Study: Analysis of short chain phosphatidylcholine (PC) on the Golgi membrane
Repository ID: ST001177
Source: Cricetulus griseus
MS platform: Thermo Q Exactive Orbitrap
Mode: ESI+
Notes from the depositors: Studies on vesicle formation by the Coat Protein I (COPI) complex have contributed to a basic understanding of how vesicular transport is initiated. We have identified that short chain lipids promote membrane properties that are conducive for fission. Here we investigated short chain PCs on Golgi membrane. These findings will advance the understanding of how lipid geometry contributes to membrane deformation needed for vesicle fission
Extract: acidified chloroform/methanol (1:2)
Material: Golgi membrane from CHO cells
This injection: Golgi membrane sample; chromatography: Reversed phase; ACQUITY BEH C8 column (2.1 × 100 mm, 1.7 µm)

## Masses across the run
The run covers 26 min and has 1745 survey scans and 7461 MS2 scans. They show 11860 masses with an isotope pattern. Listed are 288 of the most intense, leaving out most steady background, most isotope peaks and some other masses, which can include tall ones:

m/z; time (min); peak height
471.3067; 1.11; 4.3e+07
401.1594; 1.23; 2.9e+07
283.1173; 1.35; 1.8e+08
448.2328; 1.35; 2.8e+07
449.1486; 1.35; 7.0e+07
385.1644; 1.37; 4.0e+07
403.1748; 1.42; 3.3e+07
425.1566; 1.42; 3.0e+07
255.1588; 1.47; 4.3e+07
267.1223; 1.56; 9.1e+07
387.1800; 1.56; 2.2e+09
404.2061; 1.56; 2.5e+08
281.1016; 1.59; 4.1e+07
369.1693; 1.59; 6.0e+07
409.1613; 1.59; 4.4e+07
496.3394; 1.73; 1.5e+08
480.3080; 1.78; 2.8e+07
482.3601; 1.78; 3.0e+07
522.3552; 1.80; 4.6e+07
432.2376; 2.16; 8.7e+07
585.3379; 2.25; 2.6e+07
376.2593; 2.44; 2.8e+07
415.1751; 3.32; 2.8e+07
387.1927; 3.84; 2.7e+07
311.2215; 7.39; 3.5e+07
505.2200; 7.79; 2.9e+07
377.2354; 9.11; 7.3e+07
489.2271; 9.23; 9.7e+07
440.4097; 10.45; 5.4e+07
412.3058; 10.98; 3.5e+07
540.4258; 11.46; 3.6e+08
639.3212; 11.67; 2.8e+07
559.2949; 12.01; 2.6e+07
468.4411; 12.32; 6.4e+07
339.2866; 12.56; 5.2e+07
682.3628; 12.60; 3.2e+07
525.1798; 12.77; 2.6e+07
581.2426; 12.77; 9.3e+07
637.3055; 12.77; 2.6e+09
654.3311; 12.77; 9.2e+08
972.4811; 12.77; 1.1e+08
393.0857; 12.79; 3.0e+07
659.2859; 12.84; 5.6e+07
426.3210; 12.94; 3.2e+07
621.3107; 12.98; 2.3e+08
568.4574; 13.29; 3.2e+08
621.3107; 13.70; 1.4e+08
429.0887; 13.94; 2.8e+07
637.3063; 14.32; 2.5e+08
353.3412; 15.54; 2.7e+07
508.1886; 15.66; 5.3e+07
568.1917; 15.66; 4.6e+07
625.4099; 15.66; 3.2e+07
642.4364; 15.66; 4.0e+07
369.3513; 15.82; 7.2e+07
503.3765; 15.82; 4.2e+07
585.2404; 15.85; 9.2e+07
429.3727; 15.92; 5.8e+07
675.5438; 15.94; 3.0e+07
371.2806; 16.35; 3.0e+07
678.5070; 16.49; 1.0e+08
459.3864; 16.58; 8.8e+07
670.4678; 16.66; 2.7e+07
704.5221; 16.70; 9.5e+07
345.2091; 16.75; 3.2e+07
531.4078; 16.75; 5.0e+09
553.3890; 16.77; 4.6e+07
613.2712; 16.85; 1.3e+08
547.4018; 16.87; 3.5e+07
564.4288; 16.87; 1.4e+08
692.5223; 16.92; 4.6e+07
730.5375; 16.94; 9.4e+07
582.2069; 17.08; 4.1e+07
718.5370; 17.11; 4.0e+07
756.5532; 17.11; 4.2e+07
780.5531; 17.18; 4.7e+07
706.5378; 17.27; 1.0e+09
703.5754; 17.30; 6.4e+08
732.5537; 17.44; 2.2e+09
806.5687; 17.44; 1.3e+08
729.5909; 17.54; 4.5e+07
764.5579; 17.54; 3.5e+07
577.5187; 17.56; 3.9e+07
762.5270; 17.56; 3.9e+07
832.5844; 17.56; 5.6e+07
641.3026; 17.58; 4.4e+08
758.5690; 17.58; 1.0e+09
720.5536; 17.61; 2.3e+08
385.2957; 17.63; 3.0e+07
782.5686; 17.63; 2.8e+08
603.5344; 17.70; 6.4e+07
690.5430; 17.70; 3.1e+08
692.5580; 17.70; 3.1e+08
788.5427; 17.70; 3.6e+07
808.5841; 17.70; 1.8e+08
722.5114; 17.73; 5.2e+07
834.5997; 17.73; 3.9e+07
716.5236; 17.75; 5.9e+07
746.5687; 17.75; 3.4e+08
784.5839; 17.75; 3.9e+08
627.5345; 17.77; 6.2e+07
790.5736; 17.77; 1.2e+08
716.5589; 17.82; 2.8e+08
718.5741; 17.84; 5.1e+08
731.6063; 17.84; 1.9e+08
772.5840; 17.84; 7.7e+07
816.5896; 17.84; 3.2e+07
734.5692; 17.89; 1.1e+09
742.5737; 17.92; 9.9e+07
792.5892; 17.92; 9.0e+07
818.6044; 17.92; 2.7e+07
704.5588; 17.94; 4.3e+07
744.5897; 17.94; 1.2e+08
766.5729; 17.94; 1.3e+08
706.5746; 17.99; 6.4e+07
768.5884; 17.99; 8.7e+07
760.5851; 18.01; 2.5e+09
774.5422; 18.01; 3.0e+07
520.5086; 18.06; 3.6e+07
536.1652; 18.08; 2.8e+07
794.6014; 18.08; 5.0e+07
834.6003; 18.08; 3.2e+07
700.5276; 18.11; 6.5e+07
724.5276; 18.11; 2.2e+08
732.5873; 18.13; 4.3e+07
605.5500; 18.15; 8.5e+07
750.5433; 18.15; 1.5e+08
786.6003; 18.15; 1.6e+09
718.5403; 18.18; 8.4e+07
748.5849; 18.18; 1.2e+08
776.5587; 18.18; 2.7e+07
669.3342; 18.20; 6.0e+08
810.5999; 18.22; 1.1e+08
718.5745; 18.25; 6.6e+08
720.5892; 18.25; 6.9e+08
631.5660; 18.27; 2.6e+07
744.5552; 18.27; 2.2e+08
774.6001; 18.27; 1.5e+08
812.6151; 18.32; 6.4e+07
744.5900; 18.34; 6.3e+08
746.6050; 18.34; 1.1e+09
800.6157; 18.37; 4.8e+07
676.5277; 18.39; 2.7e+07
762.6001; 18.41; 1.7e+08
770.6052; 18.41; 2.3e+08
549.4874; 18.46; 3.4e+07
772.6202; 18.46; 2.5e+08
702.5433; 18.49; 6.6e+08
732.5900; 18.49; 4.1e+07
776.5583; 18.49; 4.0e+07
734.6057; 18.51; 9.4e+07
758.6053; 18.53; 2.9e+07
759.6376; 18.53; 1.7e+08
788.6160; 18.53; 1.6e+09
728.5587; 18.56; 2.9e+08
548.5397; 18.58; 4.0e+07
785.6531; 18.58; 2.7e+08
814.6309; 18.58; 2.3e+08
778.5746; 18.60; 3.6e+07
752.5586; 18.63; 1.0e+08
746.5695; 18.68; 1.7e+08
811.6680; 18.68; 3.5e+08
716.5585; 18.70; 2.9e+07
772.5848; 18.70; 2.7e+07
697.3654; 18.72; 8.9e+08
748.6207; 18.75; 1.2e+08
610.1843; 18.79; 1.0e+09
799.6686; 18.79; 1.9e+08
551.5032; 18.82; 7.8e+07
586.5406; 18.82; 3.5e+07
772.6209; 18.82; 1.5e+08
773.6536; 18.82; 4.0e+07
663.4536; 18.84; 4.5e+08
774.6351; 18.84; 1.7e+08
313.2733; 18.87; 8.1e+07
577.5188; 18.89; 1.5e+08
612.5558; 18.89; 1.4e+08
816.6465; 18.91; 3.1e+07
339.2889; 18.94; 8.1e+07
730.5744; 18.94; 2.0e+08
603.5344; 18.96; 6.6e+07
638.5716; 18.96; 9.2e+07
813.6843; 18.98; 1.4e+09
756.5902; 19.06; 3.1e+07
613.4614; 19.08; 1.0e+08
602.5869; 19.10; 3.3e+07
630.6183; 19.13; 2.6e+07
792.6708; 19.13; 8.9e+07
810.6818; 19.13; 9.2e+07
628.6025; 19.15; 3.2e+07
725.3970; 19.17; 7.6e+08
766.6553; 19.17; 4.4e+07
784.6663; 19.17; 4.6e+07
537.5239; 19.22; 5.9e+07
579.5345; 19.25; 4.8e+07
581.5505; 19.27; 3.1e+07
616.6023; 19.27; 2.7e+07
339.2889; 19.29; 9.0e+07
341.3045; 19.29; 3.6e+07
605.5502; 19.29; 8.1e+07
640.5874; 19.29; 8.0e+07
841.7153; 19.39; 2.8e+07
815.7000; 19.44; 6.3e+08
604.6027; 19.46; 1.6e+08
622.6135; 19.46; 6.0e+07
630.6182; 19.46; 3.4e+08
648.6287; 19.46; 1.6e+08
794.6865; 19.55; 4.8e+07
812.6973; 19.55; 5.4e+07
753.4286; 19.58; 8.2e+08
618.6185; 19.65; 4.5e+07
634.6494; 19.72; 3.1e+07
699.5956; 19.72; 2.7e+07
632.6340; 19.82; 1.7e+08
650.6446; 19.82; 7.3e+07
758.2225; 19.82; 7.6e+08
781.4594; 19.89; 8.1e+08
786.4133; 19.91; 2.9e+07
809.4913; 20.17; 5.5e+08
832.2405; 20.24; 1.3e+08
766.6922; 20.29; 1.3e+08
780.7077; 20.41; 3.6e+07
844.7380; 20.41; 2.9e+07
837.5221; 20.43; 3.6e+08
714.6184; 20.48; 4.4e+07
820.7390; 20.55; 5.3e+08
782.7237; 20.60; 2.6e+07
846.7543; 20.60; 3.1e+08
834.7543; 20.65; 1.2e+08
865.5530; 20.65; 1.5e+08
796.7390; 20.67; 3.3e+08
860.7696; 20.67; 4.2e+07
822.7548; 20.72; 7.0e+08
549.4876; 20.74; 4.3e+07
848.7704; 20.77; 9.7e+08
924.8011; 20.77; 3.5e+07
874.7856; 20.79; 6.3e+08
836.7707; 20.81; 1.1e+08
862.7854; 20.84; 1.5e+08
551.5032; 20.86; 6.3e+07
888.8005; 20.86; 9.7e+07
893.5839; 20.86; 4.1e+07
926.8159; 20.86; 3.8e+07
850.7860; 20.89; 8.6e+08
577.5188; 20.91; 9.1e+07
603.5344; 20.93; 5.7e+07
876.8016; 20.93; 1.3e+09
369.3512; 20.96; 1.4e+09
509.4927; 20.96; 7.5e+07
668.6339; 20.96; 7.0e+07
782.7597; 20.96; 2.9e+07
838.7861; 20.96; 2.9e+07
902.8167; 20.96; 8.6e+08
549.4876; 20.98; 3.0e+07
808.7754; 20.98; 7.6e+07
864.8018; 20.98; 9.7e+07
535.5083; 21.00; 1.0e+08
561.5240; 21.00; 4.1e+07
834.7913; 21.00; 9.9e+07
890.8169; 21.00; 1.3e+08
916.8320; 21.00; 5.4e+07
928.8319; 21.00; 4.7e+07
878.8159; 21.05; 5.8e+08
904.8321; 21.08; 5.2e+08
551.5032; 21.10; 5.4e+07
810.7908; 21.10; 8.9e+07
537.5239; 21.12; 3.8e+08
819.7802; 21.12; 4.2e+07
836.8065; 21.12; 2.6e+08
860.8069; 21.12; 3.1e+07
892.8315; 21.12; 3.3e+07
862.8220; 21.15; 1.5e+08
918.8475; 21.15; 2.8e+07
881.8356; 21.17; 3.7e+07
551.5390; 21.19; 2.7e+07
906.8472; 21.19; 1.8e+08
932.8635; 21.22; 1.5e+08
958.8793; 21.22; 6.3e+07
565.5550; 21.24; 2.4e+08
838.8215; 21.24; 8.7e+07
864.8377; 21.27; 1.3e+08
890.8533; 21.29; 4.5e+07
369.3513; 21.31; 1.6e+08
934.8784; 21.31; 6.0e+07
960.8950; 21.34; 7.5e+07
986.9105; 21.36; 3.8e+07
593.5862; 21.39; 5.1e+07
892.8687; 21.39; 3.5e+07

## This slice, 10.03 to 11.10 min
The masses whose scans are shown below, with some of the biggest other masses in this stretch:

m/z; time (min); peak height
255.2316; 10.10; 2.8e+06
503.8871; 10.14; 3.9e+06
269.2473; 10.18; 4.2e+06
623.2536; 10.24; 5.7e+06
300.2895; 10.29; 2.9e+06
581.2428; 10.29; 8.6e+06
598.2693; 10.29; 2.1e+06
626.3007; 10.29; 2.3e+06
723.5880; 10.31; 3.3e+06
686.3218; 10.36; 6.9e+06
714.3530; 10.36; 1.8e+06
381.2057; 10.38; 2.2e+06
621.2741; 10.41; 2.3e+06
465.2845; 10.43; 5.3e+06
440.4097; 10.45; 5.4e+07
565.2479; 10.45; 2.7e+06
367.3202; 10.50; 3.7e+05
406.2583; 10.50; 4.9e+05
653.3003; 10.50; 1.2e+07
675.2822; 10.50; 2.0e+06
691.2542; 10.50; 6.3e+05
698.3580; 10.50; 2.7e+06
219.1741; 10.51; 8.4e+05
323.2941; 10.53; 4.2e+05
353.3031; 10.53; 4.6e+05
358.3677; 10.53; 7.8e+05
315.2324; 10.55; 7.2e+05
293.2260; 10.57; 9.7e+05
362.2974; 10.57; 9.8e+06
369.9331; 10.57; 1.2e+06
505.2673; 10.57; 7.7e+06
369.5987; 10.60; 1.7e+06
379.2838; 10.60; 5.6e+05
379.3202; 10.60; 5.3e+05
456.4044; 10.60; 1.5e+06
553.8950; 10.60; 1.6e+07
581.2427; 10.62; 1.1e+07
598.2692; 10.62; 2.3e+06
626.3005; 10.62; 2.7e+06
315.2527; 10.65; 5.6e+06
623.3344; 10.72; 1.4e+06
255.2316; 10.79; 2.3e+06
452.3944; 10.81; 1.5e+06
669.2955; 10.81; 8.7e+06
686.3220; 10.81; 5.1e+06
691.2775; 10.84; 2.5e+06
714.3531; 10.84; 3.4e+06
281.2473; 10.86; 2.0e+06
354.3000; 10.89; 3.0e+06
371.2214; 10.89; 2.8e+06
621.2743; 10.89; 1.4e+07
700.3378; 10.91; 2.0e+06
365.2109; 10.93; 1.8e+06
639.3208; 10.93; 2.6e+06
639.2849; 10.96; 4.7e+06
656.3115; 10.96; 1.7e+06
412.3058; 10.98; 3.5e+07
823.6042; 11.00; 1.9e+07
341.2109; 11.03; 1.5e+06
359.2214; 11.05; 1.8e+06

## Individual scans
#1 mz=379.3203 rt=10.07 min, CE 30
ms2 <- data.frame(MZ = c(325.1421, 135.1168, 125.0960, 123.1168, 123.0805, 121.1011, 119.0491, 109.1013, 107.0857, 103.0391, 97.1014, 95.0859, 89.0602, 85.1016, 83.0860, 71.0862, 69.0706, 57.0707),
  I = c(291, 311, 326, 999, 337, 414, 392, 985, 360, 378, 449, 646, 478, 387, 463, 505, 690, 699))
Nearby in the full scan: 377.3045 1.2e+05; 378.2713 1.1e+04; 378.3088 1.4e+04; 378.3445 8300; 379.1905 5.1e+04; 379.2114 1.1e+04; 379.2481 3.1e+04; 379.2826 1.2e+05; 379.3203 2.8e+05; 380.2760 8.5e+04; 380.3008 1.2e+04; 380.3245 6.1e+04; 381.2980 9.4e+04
Ion formula probably C24H43O3+.
Peak assignments: 135.1168 C10H15+ | 125.0960 C8H13O+ | 123.0805 C8H11O+ | 121.1011 C9H13+ | 119.0491 C8H7O+ | 109.1013 C8H13+ | 107.0857 C8H11+ | 103.0391 C4H7O3+ | 97.1014 C7H13+ | 95.0859 C7H11+ | 85.1016 C6H13+ | 83.0860 C6H11+ | 71.0862 C5H11+ | 69.0706 C5H9+ | 57.0707 C4H9+

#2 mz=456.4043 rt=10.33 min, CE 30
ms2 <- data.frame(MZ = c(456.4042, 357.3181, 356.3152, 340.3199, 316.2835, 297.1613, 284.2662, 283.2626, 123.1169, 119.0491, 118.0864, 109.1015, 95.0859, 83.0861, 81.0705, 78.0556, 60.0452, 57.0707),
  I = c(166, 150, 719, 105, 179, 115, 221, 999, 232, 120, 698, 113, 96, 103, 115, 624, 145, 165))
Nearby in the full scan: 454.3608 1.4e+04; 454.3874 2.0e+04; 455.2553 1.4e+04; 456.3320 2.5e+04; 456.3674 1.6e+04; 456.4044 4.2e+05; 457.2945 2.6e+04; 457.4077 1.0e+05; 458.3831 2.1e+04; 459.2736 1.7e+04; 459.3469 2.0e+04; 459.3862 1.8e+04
Ion formula C27H54NO4+; adduct and structure open.
Peak assignments: 456.4042 C27H54NO4+ precursor | 283.2626 C18H35O2+ | 119.0491 C8H7O+ | 118.0864 C5H12NO2+ | 109.1015 C8H13+ | 95.0859 C7H11+ | 83.0861 C6H11+ | 81.0705 C6H9+ | 78.0556 C2H8NO2+ | 60.0452 C2H6NO+ | 57.0707 C4H9+

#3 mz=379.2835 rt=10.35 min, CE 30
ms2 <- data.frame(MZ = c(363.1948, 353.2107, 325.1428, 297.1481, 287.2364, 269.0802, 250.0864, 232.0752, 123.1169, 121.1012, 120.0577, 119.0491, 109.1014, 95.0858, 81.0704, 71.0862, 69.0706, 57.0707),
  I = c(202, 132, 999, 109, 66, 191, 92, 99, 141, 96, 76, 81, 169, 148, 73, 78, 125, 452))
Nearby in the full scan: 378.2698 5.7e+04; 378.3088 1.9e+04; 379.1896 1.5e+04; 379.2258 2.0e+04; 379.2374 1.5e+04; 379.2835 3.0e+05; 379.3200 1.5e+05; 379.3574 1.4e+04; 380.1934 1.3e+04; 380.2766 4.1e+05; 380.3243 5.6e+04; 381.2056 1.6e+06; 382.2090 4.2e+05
Ion formula probably C23H39O4+. Much of the strong signal is not assigned to this ion.

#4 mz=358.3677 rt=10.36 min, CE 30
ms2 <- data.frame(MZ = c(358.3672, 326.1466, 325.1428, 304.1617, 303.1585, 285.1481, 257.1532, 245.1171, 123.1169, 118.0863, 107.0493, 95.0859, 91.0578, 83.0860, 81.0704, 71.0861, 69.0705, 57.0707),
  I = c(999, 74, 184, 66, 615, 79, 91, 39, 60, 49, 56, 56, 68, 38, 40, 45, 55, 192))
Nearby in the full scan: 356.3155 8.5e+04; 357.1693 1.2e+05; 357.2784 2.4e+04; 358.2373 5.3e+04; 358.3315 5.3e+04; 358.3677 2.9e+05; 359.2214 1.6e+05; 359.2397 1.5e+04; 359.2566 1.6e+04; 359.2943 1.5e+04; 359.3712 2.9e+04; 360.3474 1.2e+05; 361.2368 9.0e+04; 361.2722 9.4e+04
Ion formula probably C22H48NO2+. This spectrum alone may not be enough to confirm it.

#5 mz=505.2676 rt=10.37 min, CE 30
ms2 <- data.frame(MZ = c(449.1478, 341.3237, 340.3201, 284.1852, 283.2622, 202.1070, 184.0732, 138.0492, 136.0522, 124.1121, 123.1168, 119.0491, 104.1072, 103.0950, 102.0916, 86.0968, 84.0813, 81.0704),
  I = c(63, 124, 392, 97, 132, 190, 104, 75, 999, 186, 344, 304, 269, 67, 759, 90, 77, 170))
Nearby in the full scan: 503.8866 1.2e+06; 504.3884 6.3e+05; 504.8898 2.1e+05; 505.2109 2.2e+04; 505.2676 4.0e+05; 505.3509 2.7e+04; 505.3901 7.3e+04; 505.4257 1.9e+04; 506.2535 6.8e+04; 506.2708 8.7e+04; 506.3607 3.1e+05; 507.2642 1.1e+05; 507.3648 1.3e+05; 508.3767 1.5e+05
By mass alone: 124.1121 C8H14N+, 104.1072 C5H14NO+, 102.0916 C5H12NO+, 86.0968 C5H12N+, 84.0813 C5H10N+, 81.0704 C6H9+.

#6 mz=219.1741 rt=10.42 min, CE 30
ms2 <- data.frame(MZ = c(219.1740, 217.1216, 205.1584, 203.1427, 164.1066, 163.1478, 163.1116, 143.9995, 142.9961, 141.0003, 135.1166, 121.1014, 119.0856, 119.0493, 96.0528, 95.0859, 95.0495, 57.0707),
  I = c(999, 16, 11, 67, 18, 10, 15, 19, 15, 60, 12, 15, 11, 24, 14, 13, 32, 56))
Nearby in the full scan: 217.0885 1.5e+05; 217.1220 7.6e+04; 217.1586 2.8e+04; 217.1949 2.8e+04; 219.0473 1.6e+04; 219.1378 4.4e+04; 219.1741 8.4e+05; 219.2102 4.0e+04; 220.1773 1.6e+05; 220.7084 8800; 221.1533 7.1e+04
Ion formula C15H23O+; adduct and structure open.
Peak assignments: 219.1740 C15H23O+ precursor | 205.1584 C14H21O+ (CH2 lost) | 203.1427 C14H19O+ (CH4 lost) | 163.1478 C12H19+ (C3H4O lost) | 163.1116 C11H15O+ (C4H8 lost) | 135.1166 C10H15+ (C5H8O lost) | 121.1014 C9H13+ (C6H10O lost) | 119.0856 C9H11+ | 119.0493 C8H7O+ | 95.0859 C7H11+ | 95.0495 C6H7O+ | 57.0707 C4H9+
Structure candidates for C15H22O [M+H]+, most likely first: beta-Sinensal, C=CC(=C)CCC=C(C)CCC=C(C)C=O 25% | alpha-Sinensal, C=CC(C)=CCC=C(C)CCC=C(C)C=O 11% | something else 64%

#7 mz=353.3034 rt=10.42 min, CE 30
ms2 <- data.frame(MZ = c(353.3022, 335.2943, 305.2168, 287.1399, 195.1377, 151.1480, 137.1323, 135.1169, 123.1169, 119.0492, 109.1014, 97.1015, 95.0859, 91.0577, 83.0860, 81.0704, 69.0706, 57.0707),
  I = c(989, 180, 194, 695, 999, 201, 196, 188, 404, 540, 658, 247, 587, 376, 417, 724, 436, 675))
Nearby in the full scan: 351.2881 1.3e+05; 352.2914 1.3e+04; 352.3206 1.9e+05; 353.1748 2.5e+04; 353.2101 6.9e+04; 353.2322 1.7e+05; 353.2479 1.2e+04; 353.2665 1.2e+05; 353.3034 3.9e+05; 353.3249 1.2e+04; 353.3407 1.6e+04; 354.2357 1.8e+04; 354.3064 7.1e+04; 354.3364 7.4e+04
By mass alone: 151.1480 C11H19+, 137.1323 C10H17+, 135.1169 C10H15+, 109.1014 C8H13+, 97.1015 C7H13+, 95.0859 C7H11+, 83.0860 C6H11+, 81.0704 C6H9+, 69.0706 C5H9+. The spectrum may be mixed.

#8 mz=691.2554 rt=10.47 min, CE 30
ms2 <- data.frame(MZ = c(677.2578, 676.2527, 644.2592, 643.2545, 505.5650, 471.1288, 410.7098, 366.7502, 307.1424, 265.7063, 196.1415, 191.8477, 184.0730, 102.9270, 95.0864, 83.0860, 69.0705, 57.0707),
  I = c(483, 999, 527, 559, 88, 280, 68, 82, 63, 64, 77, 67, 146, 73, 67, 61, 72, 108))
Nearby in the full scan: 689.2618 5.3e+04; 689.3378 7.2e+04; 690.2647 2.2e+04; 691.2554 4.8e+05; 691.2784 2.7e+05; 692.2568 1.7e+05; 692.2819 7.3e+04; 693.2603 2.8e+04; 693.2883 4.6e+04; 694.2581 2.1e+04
Losses from the precursor: CH4S to 643.2545. By mass alone: 83.0860 C6H11+, 69.0705 C5H9+.

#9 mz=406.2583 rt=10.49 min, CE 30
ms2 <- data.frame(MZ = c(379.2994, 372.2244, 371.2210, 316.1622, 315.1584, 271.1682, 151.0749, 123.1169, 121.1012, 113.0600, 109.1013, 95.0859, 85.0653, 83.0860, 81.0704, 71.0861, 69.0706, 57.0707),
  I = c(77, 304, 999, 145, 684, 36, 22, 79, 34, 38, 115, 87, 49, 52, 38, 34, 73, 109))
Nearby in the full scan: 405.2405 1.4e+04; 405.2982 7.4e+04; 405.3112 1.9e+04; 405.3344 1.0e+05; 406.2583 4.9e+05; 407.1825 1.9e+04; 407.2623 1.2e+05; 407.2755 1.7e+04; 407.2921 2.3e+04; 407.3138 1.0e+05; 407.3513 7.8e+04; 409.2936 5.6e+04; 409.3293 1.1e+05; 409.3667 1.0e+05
Ion formula probably C23H36NO5+.
Peak assignments: 371.2210 C23H31O4+ (H2O + NH3 lost) | 109.1013 C8H13+ | 95.0859 C7H11+ | 85.0653 C5H9O+ | 83.0860 C6H11+ | 69.0706 C5H9+ | 57.0707 C4H9+

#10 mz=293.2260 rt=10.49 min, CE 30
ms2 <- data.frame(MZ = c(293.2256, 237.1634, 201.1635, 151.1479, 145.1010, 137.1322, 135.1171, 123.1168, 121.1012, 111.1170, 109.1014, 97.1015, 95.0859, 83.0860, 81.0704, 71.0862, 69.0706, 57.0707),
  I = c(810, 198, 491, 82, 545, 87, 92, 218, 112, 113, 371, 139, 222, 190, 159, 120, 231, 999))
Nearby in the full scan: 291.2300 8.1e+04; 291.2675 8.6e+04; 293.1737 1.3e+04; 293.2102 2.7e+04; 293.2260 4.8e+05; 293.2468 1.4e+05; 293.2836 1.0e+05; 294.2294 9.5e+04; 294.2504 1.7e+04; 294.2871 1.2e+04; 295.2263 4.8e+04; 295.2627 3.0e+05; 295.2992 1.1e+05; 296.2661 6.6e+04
Losses from the precursor: C4H8 to 237.1634. By mass alone: 145.1010 C11H13+, 137.1322 C10H17+, 135.1171 C10H15+, 121.1012 C9H13+, 111.1170 C8H15+, 109.1014 C8H13+, 97.1015 C7H13+, 95.0859 C7H11+, 83.0860 C6H11+, 81.0704 C6H9+, 71.0862 C5H11+, 69.0706 C5H9+.

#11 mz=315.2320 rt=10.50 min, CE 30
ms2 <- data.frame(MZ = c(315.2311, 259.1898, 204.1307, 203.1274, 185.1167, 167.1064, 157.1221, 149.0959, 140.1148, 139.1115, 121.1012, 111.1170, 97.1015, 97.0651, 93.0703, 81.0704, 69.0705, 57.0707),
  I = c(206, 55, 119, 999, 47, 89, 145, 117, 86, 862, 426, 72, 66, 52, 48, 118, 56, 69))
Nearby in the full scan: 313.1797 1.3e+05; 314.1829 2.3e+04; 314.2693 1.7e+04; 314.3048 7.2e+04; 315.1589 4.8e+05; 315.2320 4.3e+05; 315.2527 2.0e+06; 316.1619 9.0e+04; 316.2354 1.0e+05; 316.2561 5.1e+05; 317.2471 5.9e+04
Ion formula probably C21H31O2+. This spectrum alone may not be enough to confirm it. The spectrum may be mixed.
Peak assignments: 315.2311 C21H31O2+ precursor | 167.1064 C10H15O2+ | 157.1221 C9H17O2+ | 149.0959 C10H13O+ | 139.1115 C9H15O+ | 121.1012 C9H13+ | 111.1170 C8H15+ | 97.1015 C7H13+ | 97.0651 C6H9O+ | 93.0703 C7H9+ | 81.0704 C6H9+ | 69.0705 C5H9+ | 57.0707 C4H9+

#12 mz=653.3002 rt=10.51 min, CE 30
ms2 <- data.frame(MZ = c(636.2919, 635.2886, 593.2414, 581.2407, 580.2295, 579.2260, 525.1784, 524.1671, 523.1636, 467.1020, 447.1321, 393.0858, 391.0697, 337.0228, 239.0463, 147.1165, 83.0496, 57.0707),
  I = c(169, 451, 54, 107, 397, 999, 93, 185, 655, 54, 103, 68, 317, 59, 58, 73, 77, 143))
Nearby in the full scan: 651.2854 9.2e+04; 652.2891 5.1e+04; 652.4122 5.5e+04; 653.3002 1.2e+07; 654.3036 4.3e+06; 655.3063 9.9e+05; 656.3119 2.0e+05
By mass alone: 147.1165 C11H15+, 83.0496 C5H7O+.

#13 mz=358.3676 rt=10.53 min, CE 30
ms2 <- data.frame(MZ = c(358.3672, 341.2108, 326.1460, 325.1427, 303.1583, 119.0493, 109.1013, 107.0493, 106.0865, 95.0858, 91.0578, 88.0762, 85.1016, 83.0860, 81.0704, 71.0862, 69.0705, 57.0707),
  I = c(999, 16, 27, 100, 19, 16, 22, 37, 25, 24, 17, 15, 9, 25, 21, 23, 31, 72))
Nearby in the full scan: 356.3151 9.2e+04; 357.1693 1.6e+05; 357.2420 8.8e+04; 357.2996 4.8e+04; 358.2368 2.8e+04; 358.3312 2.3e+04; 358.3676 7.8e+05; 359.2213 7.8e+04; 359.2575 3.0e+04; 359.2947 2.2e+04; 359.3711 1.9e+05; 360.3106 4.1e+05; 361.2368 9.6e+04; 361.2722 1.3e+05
Ion formula probably C22H48NO2+. This spectrum alone may not be enough to confirm it.
Peak assignments: 358.3672 C22H48NO2+ precursor | 109.1013 C8H13+ | 95.0858 C7H11+ | 85.1016 C6H13+ | 83.0860 C6H11+ | 81.0704 C6H9+ | 71.0862 C5H11+ | 69.0705 C5H9+ | 57.0707 C4H9+

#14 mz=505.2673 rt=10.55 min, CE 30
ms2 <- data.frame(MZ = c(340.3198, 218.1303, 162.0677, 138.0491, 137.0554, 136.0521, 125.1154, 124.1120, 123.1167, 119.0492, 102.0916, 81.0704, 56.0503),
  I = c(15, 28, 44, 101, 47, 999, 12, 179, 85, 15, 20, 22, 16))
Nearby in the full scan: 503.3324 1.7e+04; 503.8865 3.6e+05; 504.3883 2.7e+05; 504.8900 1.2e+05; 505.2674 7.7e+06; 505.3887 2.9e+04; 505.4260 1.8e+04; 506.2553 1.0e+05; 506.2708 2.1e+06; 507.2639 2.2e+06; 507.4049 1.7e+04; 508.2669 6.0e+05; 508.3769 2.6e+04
Ranked ion formulas (unconfirmed): C23H42N2O8P+, score 0.51. If right, neutral C23H41N2O8P, [M+H]+. By mass alone: 124.1120 C8H14N+.

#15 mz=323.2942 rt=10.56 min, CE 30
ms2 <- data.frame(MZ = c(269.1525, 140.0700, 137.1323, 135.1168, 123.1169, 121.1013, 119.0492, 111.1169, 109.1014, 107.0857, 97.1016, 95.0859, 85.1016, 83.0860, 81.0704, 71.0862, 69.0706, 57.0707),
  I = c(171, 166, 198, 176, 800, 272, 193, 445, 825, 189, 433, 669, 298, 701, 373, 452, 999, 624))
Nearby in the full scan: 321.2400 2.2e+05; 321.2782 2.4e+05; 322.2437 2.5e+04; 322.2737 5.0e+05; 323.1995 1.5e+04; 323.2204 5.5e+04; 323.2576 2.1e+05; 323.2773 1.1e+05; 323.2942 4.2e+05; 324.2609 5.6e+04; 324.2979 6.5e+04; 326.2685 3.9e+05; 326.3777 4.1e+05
Ion formula C21H39O2+; adduct and structure open.
Peak assignments: 137.1323 C10H17+ | 135.1168 C10H15+ | 121.1013 C9H13+ | 111.1169 C8H15+ | 109.1014 C8H13+ | 107.0857 C8H11+ | 97.1016 C7H13+ | 95.0859 C7H11+ | 85.1016 C6H13+ | 83.0860 C6H11+ | 81.0704 C6H9+ | 71.0862 C5H11+ | 69.0706 C5H9+ | 57.0707 C4H9+

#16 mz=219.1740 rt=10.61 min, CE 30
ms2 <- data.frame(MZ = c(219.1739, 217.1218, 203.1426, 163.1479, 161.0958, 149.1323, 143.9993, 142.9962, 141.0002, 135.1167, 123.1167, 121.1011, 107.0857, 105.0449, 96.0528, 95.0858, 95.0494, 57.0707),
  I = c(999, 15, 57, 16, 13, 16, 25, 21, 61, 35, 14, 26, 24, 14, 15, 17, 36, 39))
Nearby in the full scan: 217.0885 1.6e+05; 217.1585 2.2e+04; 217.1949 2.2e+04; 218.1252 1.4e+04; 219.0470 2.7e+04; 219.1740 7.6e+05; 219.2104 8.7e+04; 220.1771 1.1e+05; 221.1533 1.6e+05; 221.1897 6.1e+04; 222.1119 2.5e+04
Ion formula C15H23O+; adduct and structure open.
Peak assignments: 219.1739 C15H23O+ precursor | 203.1426 C14H19O+ (CH4 lost) | 163.1479 C12H19+ (C3H4O lost) | 161.0958 C11H13O+ (C4H10 lost) | 149.1323 C11H17+ (C4H6O lost) | 135.1167 C10H15+ (C5H8O lost) | 121.1011 C9H13+ (C6H10O lost) | 107.0857 C8H11+ | 95.0858 C7H11+ | 95.0494 C6H7O+ | 57.0707 C4H9+
Structure candidates, most likely first: beta-Sinensal, C=CC(=C)CCC=C(C)CCC=C(C)C=O as [M+H]+ 33% | alpha-Sinensal, C=CC(C)=CCC=C(C)CCC=C(C)C=O as [M+H]+ 10% | 10-hydroxy-2,6,10-trimethyldodeca-2,6,11-trienal, C=CC(C)(O)CCC=C(C)CCC=C(C)C=O as [M+H-H2O]+ 9% | something else 48%

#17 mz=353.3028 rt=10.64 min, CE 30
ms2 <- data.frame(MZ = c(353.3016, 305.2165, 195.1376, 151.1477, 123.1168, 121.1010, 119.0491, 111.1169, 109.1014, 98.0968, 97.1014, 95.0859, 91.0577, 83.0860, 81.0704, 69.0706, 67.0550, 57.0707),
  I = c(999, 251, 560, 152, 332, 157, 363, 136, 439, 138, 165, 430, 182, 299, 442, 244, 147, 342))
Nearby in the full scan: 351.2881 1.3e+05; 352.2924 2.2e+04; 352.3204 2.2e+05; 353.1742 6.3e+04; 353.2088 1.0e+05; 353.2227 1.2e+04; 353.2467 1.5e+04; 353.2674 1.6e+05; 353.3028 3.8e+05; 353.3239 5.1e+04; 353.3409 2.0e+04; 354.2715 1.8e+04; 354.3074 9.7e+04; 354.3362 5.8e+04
By mass alone: 121.1010 C9H13+, 111.1169 C8H15+, 109.1014 C8H13+, 98.0968 C6H12N+, 97.1014 C7H13+, 95.0859 C7H11+, 83.0860 C6H11+, 81.0704 C6H9+, 69.0706 C5H9+. The spectrum may be mixed.

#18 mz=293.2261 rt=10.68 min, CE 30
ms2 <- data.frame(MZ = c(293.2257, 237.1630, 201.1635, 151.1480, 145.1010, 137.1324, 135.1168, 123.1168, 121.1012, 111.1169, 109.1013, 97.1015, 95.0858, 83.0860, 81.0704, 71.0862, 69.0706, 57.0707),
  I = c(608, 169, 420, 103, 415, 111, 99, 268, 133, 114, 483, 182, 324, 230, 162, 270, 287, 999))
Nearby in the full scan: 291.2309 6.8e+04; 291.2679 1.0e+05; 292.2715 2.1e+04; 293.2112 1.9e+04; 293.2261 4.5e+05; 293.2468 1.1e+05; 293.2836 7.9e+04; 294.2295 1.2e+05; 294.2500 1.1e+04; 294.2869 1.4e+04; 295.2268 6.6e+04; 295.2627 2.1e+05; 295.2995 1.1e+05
Losses from the precursor: C4H8 to 237.1630. By mass alone: 145.1010 C11H13+, 137.1324 C10H17+, 135.1168 C10H15+, 121.1012 C9H13+, 111.1169 C8H15+, 109.1013 C8H13+, 97.1015 C7H13+, 95.0858 C7H11+, 83.0860 C6H11+, 81.0704 C6H9+, 71.0862 C5H11+, 69.0706 C5H9+.

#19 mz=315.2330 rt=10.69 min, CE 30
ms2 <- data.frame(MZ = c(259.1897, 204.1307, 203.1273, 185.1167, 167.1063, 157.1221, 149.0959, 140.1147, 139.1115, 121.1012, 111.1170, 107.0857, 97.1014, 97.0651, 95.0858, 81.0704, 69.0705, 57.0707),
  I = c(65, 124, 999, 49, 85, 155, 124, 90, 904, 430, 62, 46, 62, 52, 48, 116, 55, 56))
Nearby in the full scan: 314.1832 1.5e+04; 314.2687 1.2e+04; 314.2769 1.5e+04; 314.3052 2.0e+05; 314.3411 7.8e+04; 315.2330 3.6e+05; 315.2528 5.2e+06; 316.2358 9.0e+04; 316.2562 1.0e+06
By mass alone: 121.1012 C9H13+, 111.1170 C8H15+, 97.1014 C7H13+, 97.0651 C6H9O+, 81.0704 C6H9+, 69.0705 C5H9+. The spectrum may be mixed.

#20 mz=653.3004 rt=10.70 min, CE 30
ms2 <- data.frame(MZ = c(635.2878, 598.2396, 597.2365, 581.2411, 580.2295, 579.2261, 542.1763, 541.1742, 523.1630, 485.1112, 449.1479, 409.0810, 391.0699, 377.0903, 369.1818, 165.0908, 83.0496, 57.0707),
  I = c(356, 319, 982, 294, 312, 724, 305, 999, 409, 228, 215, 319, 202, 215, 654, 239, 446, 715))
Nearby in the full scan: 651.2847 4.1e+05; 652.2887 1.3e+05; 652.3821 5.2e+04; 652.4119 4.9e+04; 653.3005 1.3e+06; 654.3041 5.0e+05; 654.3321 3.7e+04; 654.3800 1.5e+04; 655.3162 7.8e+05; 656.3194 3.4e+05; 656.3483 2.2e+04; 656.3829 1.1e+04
By mass alone: 83.0496 C5H7O+.

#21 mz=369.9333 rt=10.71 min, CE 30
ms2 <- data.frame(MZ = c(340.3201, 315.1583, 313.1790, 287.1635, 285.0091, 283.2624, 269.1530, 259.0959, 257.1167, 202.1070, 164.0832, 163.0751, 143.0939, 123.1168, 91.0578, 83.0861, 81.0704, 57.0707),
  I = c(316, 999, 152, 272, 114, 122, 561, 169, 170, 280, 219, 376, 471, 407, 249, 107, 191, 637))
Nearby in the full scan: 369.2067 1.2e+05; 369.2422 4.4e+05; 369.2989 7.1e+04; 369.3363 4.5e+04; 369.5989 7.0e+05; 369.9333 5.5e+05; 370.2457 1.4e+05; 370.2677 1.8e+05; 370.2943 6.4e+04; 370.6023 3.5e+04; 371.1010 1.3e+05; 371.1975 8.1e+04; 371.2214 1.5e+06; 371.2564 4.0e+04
By mass alone: 83.0861 C6H11+, 81.0704 C6H9+. The spectrum may be mixed.

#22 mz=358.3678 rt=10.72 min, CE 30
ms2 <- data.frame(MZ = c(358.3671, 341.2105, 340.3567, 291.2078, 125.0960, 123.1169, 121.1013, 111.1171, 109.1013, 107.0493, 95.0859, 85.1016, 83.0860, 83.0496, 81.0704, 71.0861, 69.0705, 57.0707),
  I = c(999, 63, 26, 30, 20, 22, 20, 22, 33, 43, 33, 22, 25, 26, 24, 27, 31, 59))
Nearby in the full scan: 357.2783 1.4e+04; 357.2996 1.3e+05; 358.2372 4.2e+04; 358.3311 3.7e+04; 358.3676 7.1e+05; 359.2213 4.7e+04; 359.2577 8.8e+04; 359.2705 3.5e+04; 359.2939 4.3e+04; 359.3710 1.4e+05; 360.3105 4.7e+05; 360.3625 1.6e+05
Ion formula probably C22H48NO2+. This spectrum alone may not be enough to confirm it.
Peak assignments: 358.3671 C22H48NO2+ precursor | 125.0960 C8H13O+ | 121.1013 C9H13+ | 111.1171 C8H15+ | 109.1013 C8H13+ | 95.0859 C7H11+ | 85.1016 C6H13+ | 83.0860 C6H11+ | 83.0496 C5H7O+ | 81.0704 C6H9+ | 71.0861 C5H11+ | 69.0705 C5H9+ | 57.0707 C4H9+

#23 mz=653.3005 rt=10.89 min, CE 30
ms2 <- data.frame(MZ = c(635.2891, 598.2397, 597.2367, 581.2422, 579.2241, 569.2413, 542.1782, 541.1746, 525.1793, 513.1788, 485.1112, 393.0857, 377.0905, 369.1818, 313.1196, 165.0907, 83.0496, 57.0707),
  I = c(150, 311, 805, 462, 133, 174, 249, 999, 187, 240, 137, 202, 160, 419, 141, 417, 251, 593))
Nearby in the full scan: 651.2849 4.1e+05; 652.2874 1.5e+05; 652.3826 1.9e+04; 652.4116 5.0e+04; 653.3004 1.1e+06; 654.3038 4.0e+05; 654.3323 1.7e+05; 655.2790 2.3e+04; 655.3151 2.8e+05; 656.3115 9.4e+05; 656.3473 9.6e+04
By mass alone: 83.0496 C5H7O+.

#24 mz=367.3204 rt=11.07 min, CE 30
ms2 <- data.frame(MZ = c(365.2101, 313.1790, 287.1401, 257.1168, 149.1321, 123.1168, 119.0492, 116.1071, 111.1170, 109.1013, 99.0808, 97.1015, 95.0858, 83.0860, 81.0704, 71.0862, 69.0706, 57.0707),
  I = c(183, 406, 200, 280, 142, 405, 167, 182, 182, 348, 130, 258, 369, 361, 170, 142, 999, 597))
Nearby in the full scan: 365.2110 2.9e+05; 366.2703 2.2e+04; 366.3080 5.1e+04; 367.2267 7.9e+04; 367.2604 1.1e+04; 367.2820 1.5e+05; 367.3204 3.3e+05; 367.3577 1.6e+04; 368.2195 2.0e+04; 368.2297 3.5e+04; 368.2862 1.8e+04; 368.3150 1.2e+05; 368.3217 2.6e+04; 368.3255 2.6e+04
Ion formula probably C23H43O3+.
Peak assignments: 149.1321 C11H17+ | 119.0492 C8H7O+ | 111.1170 C8H15+ | 109.1013 C8H13+ | 99.0808 C6H11O+ | 97.1015 C7H13+ | 95.0858 C7H11+ | 83.0860 C6H11+ | 81.0704 C6H9+ | 71.0862 C5H11+ | 69.0706 C5H9+ | 57.0707 C4H9+

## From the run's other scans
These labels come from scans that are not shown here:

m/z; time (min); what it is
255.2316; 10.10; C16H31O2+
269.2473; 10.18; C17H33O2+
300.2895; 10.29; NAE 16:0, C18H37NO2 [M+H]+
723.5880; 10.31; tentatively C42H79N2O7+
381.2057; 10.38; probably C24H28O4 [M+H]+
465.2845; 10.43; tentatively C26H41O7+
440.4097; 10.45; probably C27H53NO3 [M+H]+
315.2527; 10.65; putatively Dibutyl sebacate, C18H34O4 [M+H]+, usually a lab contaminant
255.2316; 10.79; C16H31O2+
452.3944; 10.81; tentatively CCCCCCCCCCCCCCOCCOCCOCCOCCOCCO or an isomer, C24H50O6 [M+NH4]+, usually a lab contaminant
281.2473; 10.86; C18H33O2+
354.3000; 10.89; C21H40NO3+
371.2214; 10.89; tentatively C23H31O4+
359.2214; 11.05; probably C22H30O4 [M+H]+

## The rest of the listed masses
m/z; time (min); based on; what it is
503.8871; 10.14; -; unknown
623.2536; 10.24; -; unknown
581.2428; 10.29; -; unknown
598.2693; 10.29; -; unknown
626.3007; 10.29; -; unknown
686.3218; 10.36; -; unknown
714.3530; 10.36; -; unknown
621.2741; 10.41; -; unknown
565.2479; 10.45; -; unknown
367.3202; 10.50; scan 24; tentatively C23H43O3+
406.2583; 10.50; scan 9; tentatively C23H36NO5+
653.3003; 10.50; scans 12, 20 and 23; unknown
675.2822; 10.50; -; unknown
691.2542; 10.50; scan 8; unknown
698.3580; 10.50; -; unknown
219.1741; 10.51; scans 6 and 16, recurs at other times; C15H23O+ (perhaps background, or a peak's tail)
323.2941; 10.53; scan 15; C21H39O2+
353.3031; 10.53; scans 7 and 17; unknown
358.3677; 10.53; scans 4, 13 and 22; tentatively C22H48NO2+
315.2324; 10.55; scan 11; tentatively C21H31O2+ (the spectrum may be mixed)
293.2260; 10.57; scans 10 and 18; unknown
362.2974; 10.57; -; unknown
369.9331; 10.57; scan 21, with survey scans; probably an isotope peak of 369.5987
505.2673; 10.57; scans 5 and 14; unknown
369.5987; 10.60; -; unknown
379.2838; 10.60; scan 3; tentatively C23H39O4+ (the spectrum may be mixed)
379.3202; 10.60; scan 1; tentatively C24H43O3+
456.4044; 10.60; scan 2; C27H54NO4+
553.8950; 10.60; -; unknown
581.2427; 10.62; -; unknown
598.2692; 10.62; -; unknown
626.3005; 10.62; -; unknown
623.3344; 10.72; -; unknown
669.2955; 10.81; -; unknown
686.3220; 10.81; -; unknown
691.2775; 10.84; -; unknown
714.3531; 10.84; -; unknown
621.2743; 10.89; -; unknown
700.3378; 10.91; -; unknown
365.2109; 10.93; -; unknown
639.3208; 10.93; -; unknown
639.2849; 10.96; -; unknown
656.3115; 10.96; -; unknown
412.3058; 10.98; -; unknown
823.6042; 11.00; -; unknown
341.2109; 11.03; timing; probably [M+H-H2O]+ of the molecule that gives 359.2214 (C22H30O4)

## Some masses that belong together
- At 11.05 min, 2 masses probably come from one molecule, C22H30O4: 359.2214 [M+H]+ and 341.2109 [M+H-H2O]+.